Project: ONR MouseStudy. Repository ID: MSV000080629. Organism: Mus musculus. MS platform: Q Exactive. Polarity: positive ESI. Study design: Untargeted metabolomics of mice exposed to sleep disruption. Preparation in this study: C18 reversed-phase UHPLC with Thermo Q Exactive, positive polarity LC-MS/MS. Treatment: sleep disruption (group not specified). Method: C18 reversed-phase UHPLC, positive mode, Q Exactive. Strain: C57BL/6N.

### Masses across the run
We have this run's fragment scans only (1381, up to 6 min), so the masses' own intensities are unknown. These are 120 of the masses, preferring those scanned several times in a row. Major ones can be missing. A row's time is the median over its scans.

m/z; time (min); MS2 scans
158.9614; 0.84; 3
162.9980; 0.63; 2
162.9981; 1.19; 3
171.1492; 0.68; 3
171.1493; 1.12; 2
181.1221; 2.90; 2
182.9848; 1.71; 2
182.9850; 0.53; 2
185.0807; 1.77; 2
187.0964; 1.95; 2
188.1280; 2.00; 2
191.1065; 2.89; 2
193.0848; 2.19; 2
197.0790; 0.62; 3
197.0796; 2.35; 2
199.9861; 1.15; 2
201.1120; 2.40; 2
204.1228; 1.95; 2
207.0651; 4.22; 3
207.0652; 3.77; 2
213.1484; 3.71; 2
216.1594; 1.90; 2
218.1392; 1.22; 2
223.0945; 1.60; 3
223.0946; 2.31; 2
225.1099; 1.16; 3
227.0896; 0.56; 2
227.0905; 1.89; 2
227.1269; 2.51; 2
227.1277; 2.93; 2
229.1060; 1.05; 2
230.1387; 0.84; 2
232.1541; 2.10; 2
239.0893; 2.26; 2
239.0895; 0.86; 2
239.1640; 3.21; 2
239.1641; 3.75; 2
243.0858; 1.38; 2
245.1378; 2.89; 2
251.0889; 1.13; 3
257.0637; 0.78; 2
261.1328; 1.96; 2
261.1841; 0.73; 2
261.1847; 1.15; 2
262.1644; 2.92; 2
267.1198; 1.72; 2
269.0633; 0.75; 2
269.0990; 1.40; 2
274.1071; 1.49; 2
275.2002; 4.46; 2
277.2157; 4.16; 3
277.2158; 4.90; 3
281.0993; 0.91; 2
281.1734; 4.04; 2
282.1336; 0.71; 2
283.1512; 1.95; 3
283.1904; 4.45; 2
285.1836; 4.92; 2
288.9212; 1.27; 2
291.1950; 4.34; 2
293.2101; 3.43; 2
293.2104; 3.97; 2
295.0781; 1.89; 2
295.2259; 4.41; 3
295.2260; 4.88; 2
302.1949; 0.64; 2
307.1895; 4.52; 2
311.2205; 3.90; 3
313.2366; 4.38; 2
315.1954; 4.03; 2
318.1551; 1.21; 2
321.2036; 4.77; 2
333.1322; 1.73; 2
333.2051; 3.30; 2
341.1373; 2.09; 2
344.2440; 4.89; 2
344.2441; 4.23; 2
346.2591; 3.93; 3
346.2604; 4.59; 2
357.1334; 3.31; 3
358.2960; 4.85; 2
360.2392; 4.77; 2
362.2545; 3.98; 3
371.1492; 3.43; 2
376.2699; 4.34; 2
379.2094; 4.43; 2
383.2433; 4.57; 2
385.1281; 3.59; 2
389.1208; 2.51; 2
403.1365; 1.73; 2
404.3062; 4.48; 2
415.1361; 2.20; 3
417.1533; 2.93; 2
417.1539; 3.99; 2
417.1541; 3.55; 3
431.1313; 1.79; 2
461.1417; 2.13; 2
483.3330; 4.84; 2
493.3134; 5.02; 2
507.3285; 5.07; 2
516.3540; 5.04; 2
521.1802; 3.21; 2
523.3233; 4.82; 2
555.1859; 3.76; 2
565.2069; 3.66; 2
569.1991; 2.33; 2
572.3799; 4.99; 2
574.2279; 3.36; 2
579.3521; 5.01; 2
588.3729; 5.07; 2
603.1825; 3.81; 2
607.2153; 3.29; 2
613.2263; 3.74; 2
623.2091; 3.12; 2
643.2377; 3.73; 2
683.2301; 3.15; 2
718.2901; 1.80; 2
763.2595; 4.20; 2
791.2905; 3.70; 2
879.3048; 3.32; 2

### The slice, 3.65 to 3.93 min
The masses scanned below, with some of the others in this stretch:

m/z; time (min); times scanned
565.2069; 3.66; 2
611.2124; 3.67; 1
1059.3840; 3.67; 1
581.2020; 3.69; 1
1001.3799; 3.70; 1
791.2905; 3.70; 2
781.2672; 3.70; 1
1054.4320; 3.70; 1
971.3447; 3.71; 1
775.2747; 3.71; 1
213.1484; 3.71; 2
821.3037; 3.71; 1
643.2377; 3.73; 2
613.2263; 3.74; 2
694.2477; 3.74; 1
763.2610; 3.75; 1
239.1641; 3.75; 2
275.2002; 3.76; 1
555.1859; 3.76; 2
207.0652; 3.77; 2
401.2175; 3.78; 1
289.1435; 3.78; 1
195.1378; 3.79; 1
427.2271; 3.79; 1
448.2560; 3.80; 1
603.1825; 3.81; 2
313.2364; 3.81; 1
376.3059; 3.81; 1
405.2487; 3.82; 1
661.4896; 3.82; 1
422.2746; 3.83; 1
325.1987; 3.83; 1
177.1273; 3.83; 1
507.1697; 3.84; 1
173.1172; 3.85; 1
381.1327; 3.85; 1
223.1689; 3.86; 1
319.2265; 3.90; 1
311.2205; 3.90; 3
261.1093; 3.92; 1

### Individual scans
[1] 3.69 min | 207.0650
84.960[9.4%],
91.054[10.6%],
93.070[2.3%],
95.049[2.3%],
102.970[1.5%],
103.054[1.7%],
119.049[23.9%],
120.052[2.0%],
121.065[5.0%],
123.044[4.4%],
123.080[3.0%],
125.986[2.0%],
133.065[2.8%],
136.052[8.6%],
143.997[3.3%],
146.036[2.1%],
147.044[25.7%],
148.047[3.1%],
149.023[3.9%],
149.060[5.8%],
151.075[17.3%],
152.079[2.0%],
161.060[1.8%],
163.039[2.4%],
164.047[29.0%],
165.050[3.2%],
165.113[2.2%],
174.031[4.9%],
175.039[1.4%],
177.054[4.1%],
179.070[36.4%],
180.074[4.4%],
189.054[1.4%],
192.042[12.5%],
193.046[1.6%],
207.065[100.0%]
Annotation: Ion formula C11H11O4+; adduct and structure open.
Annotated peaks: 207.065: precursor; 192.042: C10H8O4+•; 179.070: C10H11O3+; 177.054: C10H9O3+; 174.031: C10H6O3+•; 164.047: C9H8O3+•; 163.039: C9H7O3+; 161.060: C10H9O2+; 151.075: C9H11O2+; 149.060: C9H9O2+; 149.023: C8H5O3+; 147.044: C9H7O2+; 136.052: C8H8O2+•; 133.065: C9H9O+; 123.080: C8H11O+; 123.044: C7H7O2+; 121.065: C8H9O+; 119.049: C8H7O+; 103.054: C8H7+; 95.049: C6H7O+; 93.070: C7H9+; 91.054: C7H7+

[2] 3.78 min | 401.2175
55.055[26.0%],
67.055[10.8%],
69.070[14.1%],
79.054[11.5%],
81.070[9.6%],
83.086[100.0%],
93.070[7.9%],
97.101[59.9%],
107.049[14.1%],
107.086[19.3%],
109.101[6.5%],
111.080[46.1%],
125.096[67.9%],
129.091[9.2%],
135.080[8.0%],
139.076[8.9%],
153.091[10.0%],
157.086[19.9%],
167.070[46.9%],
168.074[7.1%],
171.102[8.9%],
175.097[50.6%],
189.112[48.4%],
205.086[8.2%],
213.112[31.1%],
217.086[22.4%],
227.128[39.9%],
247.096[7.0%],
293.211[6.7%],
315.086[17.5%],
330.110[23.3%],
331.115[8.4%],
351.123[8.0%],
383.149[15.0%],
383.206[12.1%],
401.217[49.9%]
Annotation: Best ion formula, uncertain: C20H33O8+.
Annotated peaks: 401.217: precursor; 383.206: C20H31O7+; 293.211: C18H29O3+; 227.128: C12H19O4+; 217.086: C13H13O3+; 213.112: C11H17O4+; 205.086: C12H13O3+; 189.112: C9H17O4+; 175.097: C8H15O4+; 171.102: C9H15O3+; 167.070: C9H11O3+; 157.086: C8H13O3+; 153.091: C9H13O2+; 139.076: C8H11O2+; 135.080: C9H11O+; 129.091: C7H13O2+; 125.096: C8H13O+; 111.080: C7H11O+; 109.101: C8H13+; 107.086: C8H11+; 107.049: C7H7O+; 97.101: C7H13+; 93.070: C7H9+; 83.086: C6H11+; 81.070: C6H9+; 79.054: C6H7+; 69.070: C5H9+; 67.055: C5H7+; 55.055: C4H7+

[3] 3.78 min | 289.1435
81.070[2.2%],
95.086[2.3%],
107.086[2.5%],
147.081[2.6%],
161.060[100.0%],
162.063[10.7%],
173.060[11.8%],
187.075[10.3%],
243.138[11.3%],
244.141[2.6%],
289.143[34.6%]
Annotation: Tentatively CC1(C(=O)O)CCCC2(C)c3ccc(O)cc3C(=O)CC12 (C17H20O4, [M+H]+). Likely class: Prenol lipids.
Candidates for C17H20O4 [M+H]+, with the chance of each: CC1(C(=O)O)CCCC2(C)c3ccc(O)cc3C(=O)CC12, p=0.65; CC1(C(=O)O)CCCC2(C)c3cc(O)ccc3C(=O)CC12 (in silico), p=0.03; none of these, p=0.32
Annotated peaks: 289.143: precursor; 243.138: C16H19O2+; 187.075: C12H11O2+; 173.060: C11H9O2+; 161.060: C10H9O2+

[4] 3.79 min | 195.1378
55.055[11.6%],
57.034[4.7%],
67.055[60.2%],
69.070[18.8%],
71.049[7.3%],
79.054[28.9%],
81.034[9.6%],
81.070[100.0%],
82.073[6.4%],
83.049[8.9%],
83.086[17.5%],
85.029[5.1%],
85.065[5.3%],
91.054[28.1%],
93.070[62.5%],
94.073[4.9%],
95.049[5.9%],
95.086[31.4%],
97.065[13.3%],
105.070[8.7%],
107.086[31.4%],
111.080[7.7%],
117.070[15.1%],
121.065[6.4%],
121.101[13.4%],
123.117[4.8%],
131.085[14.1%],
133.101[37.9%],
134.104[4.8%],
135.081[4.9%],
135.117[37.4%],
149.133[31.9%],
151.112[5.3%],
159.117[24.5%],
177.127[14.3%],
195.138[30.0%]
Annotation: Ion formula C12H19O2+; adduct and structure open.
Annotated peaks: 195.138: precursor; 177.127: C12H17O+; 159.117: C12H15+; 151.112: C10H15O+; 149.133: C11H17+; 135.117: C10H15+; 135.081: C9H11O+; 133.101: C10H13+; 131.085: C10H11+; 123.117: C9H15+; 121.101: C9H13+; 121.065: C8H9O+; 117.070: C9H9+; 111.080: C7H11O+; 107.086: C8H11+; 105.070: C8H9+; 97.065: C6H9O+; 95.086: C7H11+; 95.049: C6H7O+; 93.070: C7H9+; 91.054: C7H7+; 85.065: C5H9O+; 85.029: C4H5O2+; 83.086: C6H11+; 83.049: C5H7O+; 81.070: C6H9+; 81.034: C5H5O+; 79.054: C6H7+; 71.049: C4H7O+; 69.070: C5H9+; 67.055: C5H7+; 57.034: C3H5O+; 55.055: C4H7+

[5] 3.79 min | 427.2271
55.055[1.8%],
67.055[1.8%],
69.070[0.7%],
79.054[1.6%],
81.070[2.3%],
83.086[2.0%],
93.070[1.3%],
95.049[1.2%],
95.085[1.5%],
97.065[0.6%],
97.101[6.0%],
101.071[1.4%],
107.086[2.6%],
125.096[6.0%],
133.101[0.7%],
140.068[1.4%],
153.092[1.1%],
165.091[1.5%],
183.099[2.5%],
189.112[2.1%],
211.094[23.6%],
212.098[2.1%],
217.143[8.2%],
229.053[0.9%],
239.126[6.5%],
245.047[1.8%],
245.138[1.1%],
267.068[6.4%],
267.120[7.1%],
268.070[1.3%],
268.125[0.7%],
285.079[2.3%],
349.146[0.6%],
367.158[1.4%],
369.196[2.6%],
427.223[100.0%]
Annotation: By mass alone: 107.086 C8H11+, 101.071 C4H9N2O+, 97.101 C7H13+, 95.085 C7H11+, 93.070 C7H9+, 83.086 C6H11+, 81.070 C6H9+, 79.054 C6H7+, 67.055 C5H7+, 55.055 C4H7+. Formula: undetermined. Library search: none.

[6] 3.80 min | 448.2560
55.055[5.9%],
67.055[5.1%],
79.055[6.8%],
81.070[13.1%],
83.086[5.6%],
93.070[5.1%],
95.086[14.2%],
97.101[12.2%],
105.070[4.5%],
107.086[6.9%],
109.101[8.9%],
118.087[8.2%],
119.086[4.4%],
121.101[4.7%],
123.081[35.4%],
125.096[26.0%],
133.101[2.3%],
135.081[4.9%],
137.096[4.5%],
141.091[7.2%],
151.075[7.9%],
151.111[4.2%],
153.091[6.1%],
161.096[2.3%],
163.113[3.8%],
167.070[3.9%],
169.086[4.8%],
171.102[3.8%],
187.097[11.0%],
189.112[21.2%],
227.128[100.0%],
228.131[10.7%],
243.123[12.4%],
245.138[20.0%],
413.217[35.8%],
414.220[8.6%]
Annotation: Likely formula C21H34O9 ([M+NH4]+, ion C21H38NO9+).
Annotated peaks: 413.217: C21H33O8+; 245.138: C12H21O5+; 243.123: C12H19O5+; 227.128: C12H19O4+; 189.112: C9H17O4+; 187.097: C9H15O4+; 169.086: C9H13O3+; 153.091: C9H13O2+; 151.111: C10H15O+; 151.075: C9H11O2+; 141.091: C8H13O2+; 137.096: C9H13O+; 135.081: C9H11O+; 125.096: C8H13O+; 123.081: C8H11O+; 121.101: C9H13+; 119.086: C9H11+; 109.101: C8H13+; 107.086: C8H11+; 105.070: C8H9+; 97.101: C7H13+; 95.086: C7H11+; 93.070: C7H9+; 83.086: C6H11+; 81.070: C6H9+; 79.055: C6H7+; 67.055: C5H7+; 55.055: C4H7+

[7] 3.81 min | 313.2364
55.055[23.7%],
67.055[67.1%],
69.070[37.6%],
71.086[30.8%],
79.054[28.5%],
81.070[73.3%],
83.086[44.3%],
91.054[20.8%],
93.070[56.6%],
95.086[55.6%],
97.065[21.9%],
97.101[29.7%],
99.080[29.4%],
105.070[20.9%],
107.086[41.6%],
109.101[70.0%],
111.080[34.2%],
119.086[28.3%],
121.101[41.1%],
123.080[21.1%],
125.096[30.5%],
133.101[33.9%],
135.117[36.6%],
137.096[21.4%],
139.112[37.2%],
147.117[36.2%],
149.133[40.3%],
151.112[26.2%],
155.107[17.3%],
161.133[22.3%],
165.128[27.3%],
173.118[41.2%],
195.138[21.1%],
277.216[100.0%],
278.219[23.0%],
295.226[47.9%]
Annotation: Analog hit: FA 18:2;O3 | [M+H-H2O]+ | delta +2.0157 | +H2. (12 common, 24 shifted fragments) That gives C18H33O4+. Reads as two more hydrogens (a reduced form). The scaffold is a hypothesis.
Annotated peaks: 295.226: C18H31O3+; 277.216: C18H29O2+; 195.138: C12H19O2+; 165.128: C11H17O+; 161.133: C12H17+; 151.112: C10H15O+; 149.133: C11H17+; 147.117: C11H15+; 139.112: C9H15O+; 137.096: C9H13O+; 135.117: C10H15+; 133.101: C10H13+; 125.096: C8H13O+; 123.080: C8H11O+; 121.101: C9H13+; 119.086: C9H11+; 111.080: C7H11O+; 109.101: C8H13+; 107.086: C8H11+; 105.070: C8H9+; 99.080: C6H11O+; 97.101: C7H13+; 97.065: C6H9O+; 95.086: C7H11+; 93.070: C7H9+; 91.054: C7H7+; 83.086: C6H11+; 81.070: C6H9+; 79.054: C6H7+; 71.086: C5H11+; 69.070: C5H9+; 67.055: C5H7+; 55.055: C4H7+

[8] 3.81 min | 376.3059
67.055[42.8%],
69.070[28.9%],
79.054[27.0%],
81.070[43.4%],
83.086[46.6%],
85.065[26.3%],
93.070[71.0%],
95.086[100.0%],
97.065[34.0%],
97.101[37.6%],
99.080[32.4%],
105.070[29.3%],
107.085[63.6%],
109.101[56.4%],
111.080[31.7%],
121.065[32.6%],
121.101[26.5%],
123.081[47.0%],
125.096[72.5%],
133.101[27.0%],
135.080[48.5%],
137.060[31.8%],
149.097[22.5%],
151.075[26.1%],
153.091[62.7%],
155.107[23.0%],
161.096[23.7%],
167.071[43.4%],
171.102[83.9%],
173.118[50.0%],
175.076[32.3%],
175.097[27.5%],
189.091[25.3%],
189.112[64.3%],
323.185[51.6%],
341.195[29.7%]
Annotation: Best ion formula, uncertain: C20H42NO5+. A better scan would help confirm this.
Annotated peaks: 189.112: C9H17O4+; 175.097: C8H15O4+; 173.118: C9H17O3+; 171.102: C9H15O3+; 167.071: C9H11O3+; 161.096: C11H13O+; 155.107: C9H15O2+; 153.091: C9H13O2+; 151.075: C9H11O2+; 149.097: C10H13O+; 137.060: C8H9O2+; 135.080: C9H11O+; 133.101: C10H13+; 125.096: C8H13O+; 123.081: C8H11O+; 121.101: C9H13+; 121.065: C8H9O+; 111.080: C7H11O+; 109.101: C8H13+; 107.085: C8H11+; 105.070: C8H9+; 99.080: C6H11O+; 97.101: C7H13+; 97.065: C6H9O+; 95.086: C7H11+; 93.070: C7H9+; 85.065: C5H9O+; 83.086: C6H11+; 81.070: C6H9+; 79.054: C6H7+; 69.070: C5H9+; 67.055: C5H7+

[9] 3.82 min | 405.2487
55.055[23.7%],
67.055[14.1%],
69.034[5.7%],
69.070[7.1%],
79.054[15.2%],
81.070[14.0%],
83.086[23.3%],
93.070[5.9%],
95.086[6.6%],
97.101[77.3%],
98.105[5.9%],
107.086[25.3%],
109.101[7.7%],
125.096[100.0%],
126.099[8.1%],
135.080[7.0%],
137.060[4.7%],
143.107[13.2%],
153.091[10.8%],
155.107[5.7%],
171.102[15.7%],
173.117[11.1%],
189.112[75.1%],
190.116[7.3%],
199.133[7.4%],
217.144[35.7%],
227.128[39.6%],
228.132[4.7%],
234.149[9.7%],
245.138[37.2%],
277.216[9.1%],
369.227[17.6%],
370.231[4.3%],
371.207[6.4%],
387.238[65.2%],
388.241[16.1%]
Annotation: Best ion formula, uncertain: C20H37O8+.
Annotated peaks: 387.238: C20H35O7+; 371.207: C19H31O7+; 369.227: C20H33O6+; 277.216: C18H29O2+; 245.138: C12H21O5+; 227.128: C12H19O4+; 217.144: C11H21O4+; 199.133: C11H19O3+; 189.112: C9H17O4+; 173.117: C9H17O3+; 171.102: C9H15O3+; 155.107: C9H15O2+; 153.091: C9H13O2+; 143.107: C8H15O2+; 137.060: C8H9O2+; 135.080: C9H11O+; 125.096: C8H13O+; 109.101: C8H13+; 107.086: C8H11+; 97.101: C7H13+; 95.086: C7H11+; 93.070: C7H9+; 83.086: C6H11+; 81.070: C6H9+; 79.054: C6H7+; 69.070: C5H9+; 69.034: C4H5O+; 67.055: C5H7+; 55.055: C4H7+

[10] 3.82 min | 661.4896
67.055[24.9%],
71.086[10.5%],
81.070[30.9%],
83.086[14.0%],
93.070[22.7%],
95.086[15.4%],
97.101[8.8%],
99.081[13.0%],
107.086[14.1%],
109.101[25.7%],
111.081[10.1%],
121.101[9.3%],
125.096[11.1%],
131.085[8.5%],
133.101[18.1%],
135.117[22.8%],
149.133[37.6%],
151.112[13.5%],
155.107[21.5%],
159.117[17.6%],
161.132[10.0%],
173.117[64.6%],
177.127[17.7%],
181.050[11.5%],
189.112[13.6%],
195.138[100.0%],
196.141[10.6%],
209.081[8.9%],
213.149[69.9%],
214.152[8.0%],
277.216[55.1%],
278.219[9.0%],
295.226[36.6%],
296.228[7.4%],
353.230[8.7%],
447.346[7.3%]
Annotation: Best ion formula, uncertain: C36H69O10+.
Annotated peaks: 353.230: C20H33O5+; 295.226: C18H31O3+; 277.216: C18H29O2+; 213.149: C12H21O3+; 209.081: C11H13O4+; 195.138: C12H19O2+; 189.112: C9H17O4+; 181.050: C9H9O4+; 177.127: C12H17O+; 173.117: C9H17O3+; 161.132: C12H17+; 159.117: C12H15+; 155.107: C9H15O2+; 151.112: C10H15O+; 149.133: C11H17+; 135.117: C10H15+; 133.101: C10H13+; 131.085: C10H11+; 125.096: C8H13O+; 121.101: C9H13+; 111.081: C7H11O+; 109.101: C8H13+; 107.086: C8H11+; 99.081: C6H11O+; 97.101: C7H13+; 95.086: C7H11+; 93.070: C7H9+; 83.086: C6H11+; 81.070: C6H9+; 71.086: C5H11+; 67.055: C5H7+

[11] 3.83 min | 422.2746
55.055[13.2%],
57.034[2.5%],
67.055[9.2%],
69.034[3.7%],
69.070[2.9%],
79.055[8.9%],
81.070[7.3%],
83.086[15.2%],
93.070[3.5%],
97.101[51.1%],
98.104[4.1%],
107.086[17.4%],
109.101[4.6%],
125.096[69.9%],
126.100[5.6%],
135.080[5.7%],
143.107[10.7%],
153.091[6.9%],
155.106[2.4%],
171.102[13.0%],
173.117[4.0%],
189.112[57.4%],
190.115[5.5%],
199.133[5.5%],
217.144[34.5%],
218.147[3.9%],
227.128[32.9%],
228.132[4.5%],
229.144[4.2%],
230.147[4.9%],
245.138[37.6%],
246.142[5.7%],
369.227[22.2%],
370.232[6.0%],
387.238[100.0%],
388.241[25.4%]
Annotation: Best ion formula, uncertain: C20H40NO8+.
Annotated peaks: 387.238: C20H35O7+; 369.227: C20H33O6+; 245.138: C12H21O5+; 229.144: C12H21O4+; 227.128: C12H19O4+; 217.144: C11H21O4+; 199.133: C11H19O3+; 189.112: C9H17O4+; 171.102: C9H15O3+; 153.091: C9H13O2+; 143.107: C8H15O2+; 135.080: C9H11O+; 125.096: C8H13O+; 109.101: C8H13+; 107.086: C8H11+; 97.101: C7H13+; 83.086: C6H11+; 81.070: C6H9+; 79.055: C6H7+; 67.055: C5H7+; 55.055: C4H7+

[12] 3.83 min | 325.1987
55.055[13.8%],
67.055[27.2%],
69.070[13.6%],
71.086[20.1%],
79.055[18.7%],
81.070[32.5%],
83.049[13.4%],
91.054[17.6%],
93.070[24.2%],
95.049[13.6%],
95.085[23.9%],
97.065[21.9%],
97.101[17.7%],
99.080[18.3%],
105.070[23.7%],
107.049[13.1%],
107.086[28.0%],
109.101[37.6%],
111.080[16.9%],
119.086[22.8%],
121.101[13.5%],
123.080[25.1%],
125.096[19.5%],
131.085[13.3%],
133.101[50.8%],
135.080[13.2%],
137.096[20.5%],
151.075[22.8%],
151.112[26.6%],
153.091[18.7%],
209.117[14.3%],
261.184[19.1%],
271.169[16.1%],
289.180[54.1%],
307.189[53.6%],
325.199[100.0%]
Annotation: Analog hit: FA 18:2;O3 | [M+H-2H2O]+ | delta +31.9898 | +O2. 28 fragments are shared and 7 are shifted. Ion formula C18H29O5+. Likely change: two more oxygens. The scaffold is a hypothesis.
Annotated peaks: 325.199: precursor; 307.189: C18H27O4+; 289.180: C18H25O3+; 271.169: C18H23O2+; 261.184: C17H25O2+; 153.091: C9H13O2+; 151.112: C10H15O+; 151.075: C9H11O2+; 137.096: C9H13O+; 135.080: C9H11O+; 133.101: C10H13+; 131.085: C10H11+; 125.096: C8H13O+; 123.080: C8H11O+; 121.101: C9H13+; 119.086: C9H11+; 109.101: C8H13+; 107.086: C8H11+; 107.049: C7H7O+; 105.070: C8H9+; 97.101: C7H13+; 97.065: C6H9O+; 95.085: C7H11+; 95.049: C6H7O+; 93.070: C7H9+; 91.054: C7H7+; 81.070: C6H9+; 79.055: C6H7+; 69.070: C5H9+; 67.055: C5H7+; 55.055: C4H7+

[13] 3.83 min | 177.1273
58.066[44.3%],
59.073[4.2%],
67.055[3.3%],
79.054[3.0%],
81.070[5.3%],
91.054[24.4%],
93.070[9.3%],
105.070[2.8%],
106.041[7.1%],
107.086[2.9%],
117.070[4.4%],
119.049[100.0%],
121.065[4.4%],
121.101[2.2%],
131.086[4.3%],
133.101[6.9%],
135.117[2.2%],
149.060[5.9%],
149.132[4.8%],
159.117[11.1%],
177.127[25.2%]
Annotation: Ion formula C12H17O+; adduct and structure open.
Annotated peaks: 177.127: precursor; 159.117: C12H15+; 149.132: C11H17+; 133.101: C10H13+; 131.086: C10H11+; 121.065: C8H9O+; 119.049: C8H7O+; 117.070: C9H9+; 93.070: C7H9+; 91.054: C7H7+; 81.070: C6H9+

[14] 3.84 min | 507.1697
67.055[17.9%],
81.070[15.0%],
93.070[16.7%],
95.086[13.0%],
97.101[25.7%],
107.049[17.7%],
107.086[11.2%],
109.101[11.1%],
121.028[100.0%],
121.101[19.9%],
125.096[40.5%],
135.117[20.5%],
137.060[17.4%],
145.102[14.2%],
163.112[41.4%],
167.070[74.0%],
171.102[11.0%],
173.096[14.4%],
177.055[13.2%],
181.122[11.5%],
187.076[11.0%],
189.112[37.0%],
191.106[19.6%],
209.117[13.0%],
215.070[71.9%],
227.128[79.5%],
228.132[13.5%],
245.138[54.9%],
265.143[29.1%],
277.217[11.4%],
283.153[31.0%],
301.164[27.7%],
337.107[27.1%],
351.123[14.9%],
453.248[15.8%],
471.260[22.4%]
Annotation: Tentative formulas, best first: C21H31O14+ 0.53. Under C21H31O14+: fragments: 301.164 C15H25O6+, 283.153 C15H23O5+, 265.143 C15H21O4+, 245.138 C12H21O5+, 227.128 C12H19O4+, 215.070 C13H11O3+, 209.117 C12H17O3+, 191.106 C12H15O2+, 189.112 C9H17O4+, 187.076 C12H11O2+, 181.122 C11H17O2+, 177.055 C10H9O3+, 173.096 C12H13O+, 171.102 C9H15O3+, 167.070 C9H11O3+, 163.112 C11H15O+, 145.102 C11H13+, 137.060 C8H9O2+, 135.117 C10H15+, 125.096 C8H13O+, 121.101 C9H13+, 121.028 C7H5O2+, 109.101 C8H13+, 107.086 C8H11+, 107.049 C7H7O+, 97.101 C7H13+, 95.086 C7H11+, 93.070 C7H9+, 81.070 C6H9+, 67.055 C5H7+. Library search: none.

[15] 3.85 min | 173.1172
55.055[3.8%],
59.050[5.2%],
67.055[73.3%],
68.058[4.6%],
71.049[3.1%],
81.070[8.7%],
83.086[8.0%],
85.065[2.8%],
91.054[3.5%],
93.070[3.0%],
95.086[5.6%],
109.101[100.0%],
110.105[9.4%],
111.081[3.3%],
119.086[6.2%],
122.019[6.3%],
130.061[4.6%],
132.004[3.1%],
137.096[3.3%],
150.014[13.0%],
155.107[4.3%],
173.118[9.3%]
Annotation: Ion formula C9H17O3+; adduct and structure open.
Annotated peaks: 173.118: precursor; 155.107: C9H15O2+; 119.086: C9H11+; 109.101: C8H13+; 95.086: C7H11+; 83.086: C6H11+; 81.070: C6H9+; 67.055: C5H7+; 59.050: C3H7O+

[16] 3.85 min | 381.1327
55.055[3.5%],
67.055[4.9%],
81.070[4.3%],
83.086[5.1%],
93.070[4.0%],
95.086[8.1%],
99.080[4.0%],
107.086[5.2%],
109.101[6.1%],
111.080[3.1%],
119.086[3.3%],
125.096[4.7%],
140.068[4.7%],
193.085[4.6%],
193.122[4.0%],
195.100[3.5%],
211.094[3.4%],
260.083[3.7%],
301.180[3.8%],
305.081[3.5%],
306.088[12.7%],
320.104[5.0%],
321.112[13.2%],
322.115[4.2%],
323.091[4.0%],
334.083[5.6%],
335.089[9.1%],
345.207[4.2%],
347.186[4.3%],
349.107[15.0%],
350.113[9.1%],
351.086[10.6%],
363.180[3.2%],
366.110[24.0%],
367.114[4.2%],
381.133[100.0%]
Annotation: Likely formula C22H20O6 ([M+H]+, ion C22H21O6+). A better scan would help confirm this.
Candidates for C22H20O6 [M+H]+, with the chance of each: O=C(CCc1ccc(O)cc1)c1c(O)cc(O)c(Cc2ccccc2O)c1O (in silico), p=0.14; CC(=O)c1c(O)c(Cc2ccccc2O)c(O)c(Cc2ccccc2O)c1O, p=0.03; none of these, p=0.83
Annotated peaks: 381.133: precursor; 366.110: C21H18O6+•; 351.086: C20H15O6+; 350.113: C21H18O5+•; 349.107: C21H17O5+; 335.089: C20H15O5+; 334.083: C20H14O5+•; 323.091: C19H15O5+; 321.112: C20H17O4+; 320.104: C20H16O4+•; 306.088: C19H14O4+•; 305.081: C19H13O4+; 260.083: C18H12O2+•; 195.100: C11H15O3+; 193.085: C11H13O3+; 125.096: C8H13O+; 119.086: C9H11+; 111.080: C7H11O+; 109.101: C8H13+; 107.086: C8H11+; 99.080: C6H11O+; 95.086: C7H11+; 93.070: C7H9+; 83.086: C6H11+; 81.070: C6H9+; 67.055: C5H7+; 55.055: C4H7+

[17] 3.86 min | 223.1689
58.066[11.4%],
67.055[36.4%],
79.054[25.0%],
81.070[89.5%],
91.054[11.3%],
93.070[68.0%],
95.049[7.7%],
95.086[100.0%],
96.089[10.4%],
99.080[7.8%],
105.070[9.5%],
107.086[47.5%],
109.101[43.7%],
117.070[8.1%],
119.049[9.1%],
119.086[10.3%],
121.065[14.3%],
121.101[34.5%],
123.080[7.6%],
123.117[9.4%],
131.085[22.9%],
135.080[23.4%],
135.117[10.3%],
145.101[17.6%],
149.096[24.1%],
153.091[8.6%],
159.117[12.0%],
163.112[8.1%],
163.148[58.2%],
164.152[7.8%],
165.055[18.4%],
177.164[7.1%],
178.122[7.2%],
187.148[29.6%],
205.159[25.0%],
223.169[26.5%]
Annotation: Ion formula C14H23O2+; adduct and structure open.
Annotated peaks: 223.169: precursor; 205.159: C14H21O+; 187.148: C14H19+; 177.164: C13H21+; 163.148: C12H19+; 163.112: C11H15O+; 159.117: C12H15+; 153.091: C9H13O2+; 149.096: C10H13O+; 145.101: C11H13+; 135.117: C10H15+; 135.080: C9H11O+; 123.117: C9H15+; 123.080: C8H11O+; 121.101: C9H13+; 121.065: C8H9O+; 119.086: C9H11+; 119.049: C8H7O+; 117.070: C9H9+; 109.101: C8H13+; 107.086: C8H11+; 105.070: C8H9+; 99.080: C6H11O+; 95.086: C7H11+; 95.049: C6H7O+; 93.070: C7H9+; 91.054: C7H7+; 81.070: C6H9+; 79.054: C6H7+; 67.055: C5H7+

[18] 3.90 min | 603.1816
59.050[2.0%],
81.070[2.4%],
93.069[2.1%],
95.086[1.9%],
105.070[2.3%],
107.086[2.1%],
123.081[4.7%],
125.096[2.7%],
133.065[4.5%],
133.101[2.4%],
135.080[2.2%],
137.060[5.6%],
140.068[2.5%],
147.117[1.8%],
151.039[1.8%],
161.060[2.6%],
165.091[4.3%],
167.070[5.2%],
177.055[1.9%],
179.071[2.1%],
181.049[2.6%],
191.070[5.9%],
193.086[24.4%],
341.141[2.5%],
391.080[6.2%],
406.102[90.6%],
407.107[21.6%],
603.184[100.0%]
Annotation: Likely formula C31H32O11 ([M+Na]+, ion C31H32NaO11+). Likely class: 2-arylbenzofuran flavonoids. A better scan would help confirm this.
Candidates for C31H32O11 [M+Na]+, with the chance of each: COc1cc(C(=O)C(CO)Oc2c(OC)cc(C3Oc4c(OC)cc(C=CC=O)cc4C3CO)cc2OC)ccc1O (in silico), p=0.13; none of these, p=0.87
Annotated peaks: 603.184: precursor; 193.086: C11H13O3+; 191.070: C11H11O3+; 167.070: C9H11O3+; 165.091: C10H13O2+; 137.060: C8H9O2+; 133.065: C9H9O+; 123.081: C8H11O+

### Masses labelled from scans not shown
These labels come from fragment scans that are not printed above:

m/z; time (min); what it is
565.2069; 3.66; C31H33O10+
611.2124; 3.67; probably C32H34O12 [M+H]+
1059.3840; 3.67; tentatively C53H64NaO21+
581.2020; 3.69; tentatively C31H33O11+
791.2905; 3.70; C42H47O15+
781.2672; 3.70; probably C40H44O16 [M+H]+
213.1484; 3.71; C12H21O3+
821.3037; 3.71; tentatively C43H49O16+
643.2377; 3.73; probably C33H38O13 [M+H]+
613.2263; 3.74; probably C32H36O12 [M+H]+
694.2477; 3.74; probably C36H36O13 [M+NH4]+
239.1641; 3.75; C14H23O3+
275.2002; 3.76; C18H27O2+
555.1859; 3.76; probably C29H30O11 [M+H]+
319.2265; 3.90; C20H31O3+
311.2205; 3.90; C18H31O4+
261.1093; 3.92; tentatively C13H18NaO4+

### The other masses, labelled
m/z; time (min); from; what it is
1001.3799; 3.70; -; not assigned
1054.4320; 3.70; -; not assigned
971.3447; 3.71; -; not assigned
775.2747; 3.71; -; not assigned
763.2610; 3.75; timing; probably [M+H-H2O]+ of the molecule that gives 781.2672 (C40H44O16)
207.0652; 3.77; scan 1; C11H11O4+
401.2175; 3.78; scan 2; tentatively C20H33O8+
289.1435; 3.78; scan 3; tentatively CC1(C(=O)O)CCCC2(C)c3ccc(O)cc3C(=O)CC12, C17H20O4 [M+H]+
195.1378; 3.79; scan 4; C12H19O2+
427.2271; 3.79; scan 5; not assigned
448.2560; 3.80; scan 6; probably C21H34O9 [M+NH4]+
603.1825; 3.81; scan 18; probably C31H32O11 [M+Na]+
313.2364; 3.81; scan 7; C18H33O4+
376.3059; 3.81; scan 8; tentatively C20H42NO5+
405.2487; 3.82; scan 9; tentatively C20H37O8+
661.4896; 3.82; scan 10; tentatively C36H69O10+
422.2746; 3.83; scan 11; tentatively C20H40NO8+
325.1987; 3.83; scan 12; C18H29O5+
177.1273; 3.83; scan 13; C12H17O+
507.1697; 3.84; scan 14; not assigned
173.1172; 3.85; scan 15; C9H17O3+
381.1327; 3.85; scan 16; probably C22H20O6 [M+H]+
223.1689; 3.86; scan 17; C14H23O2+

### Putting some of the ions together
- At 3.70 min, 2 masses probably come from one molecule, C40H44O16: 781.2672 [M+H]+ and 763.2610 [M+H-H2O]+.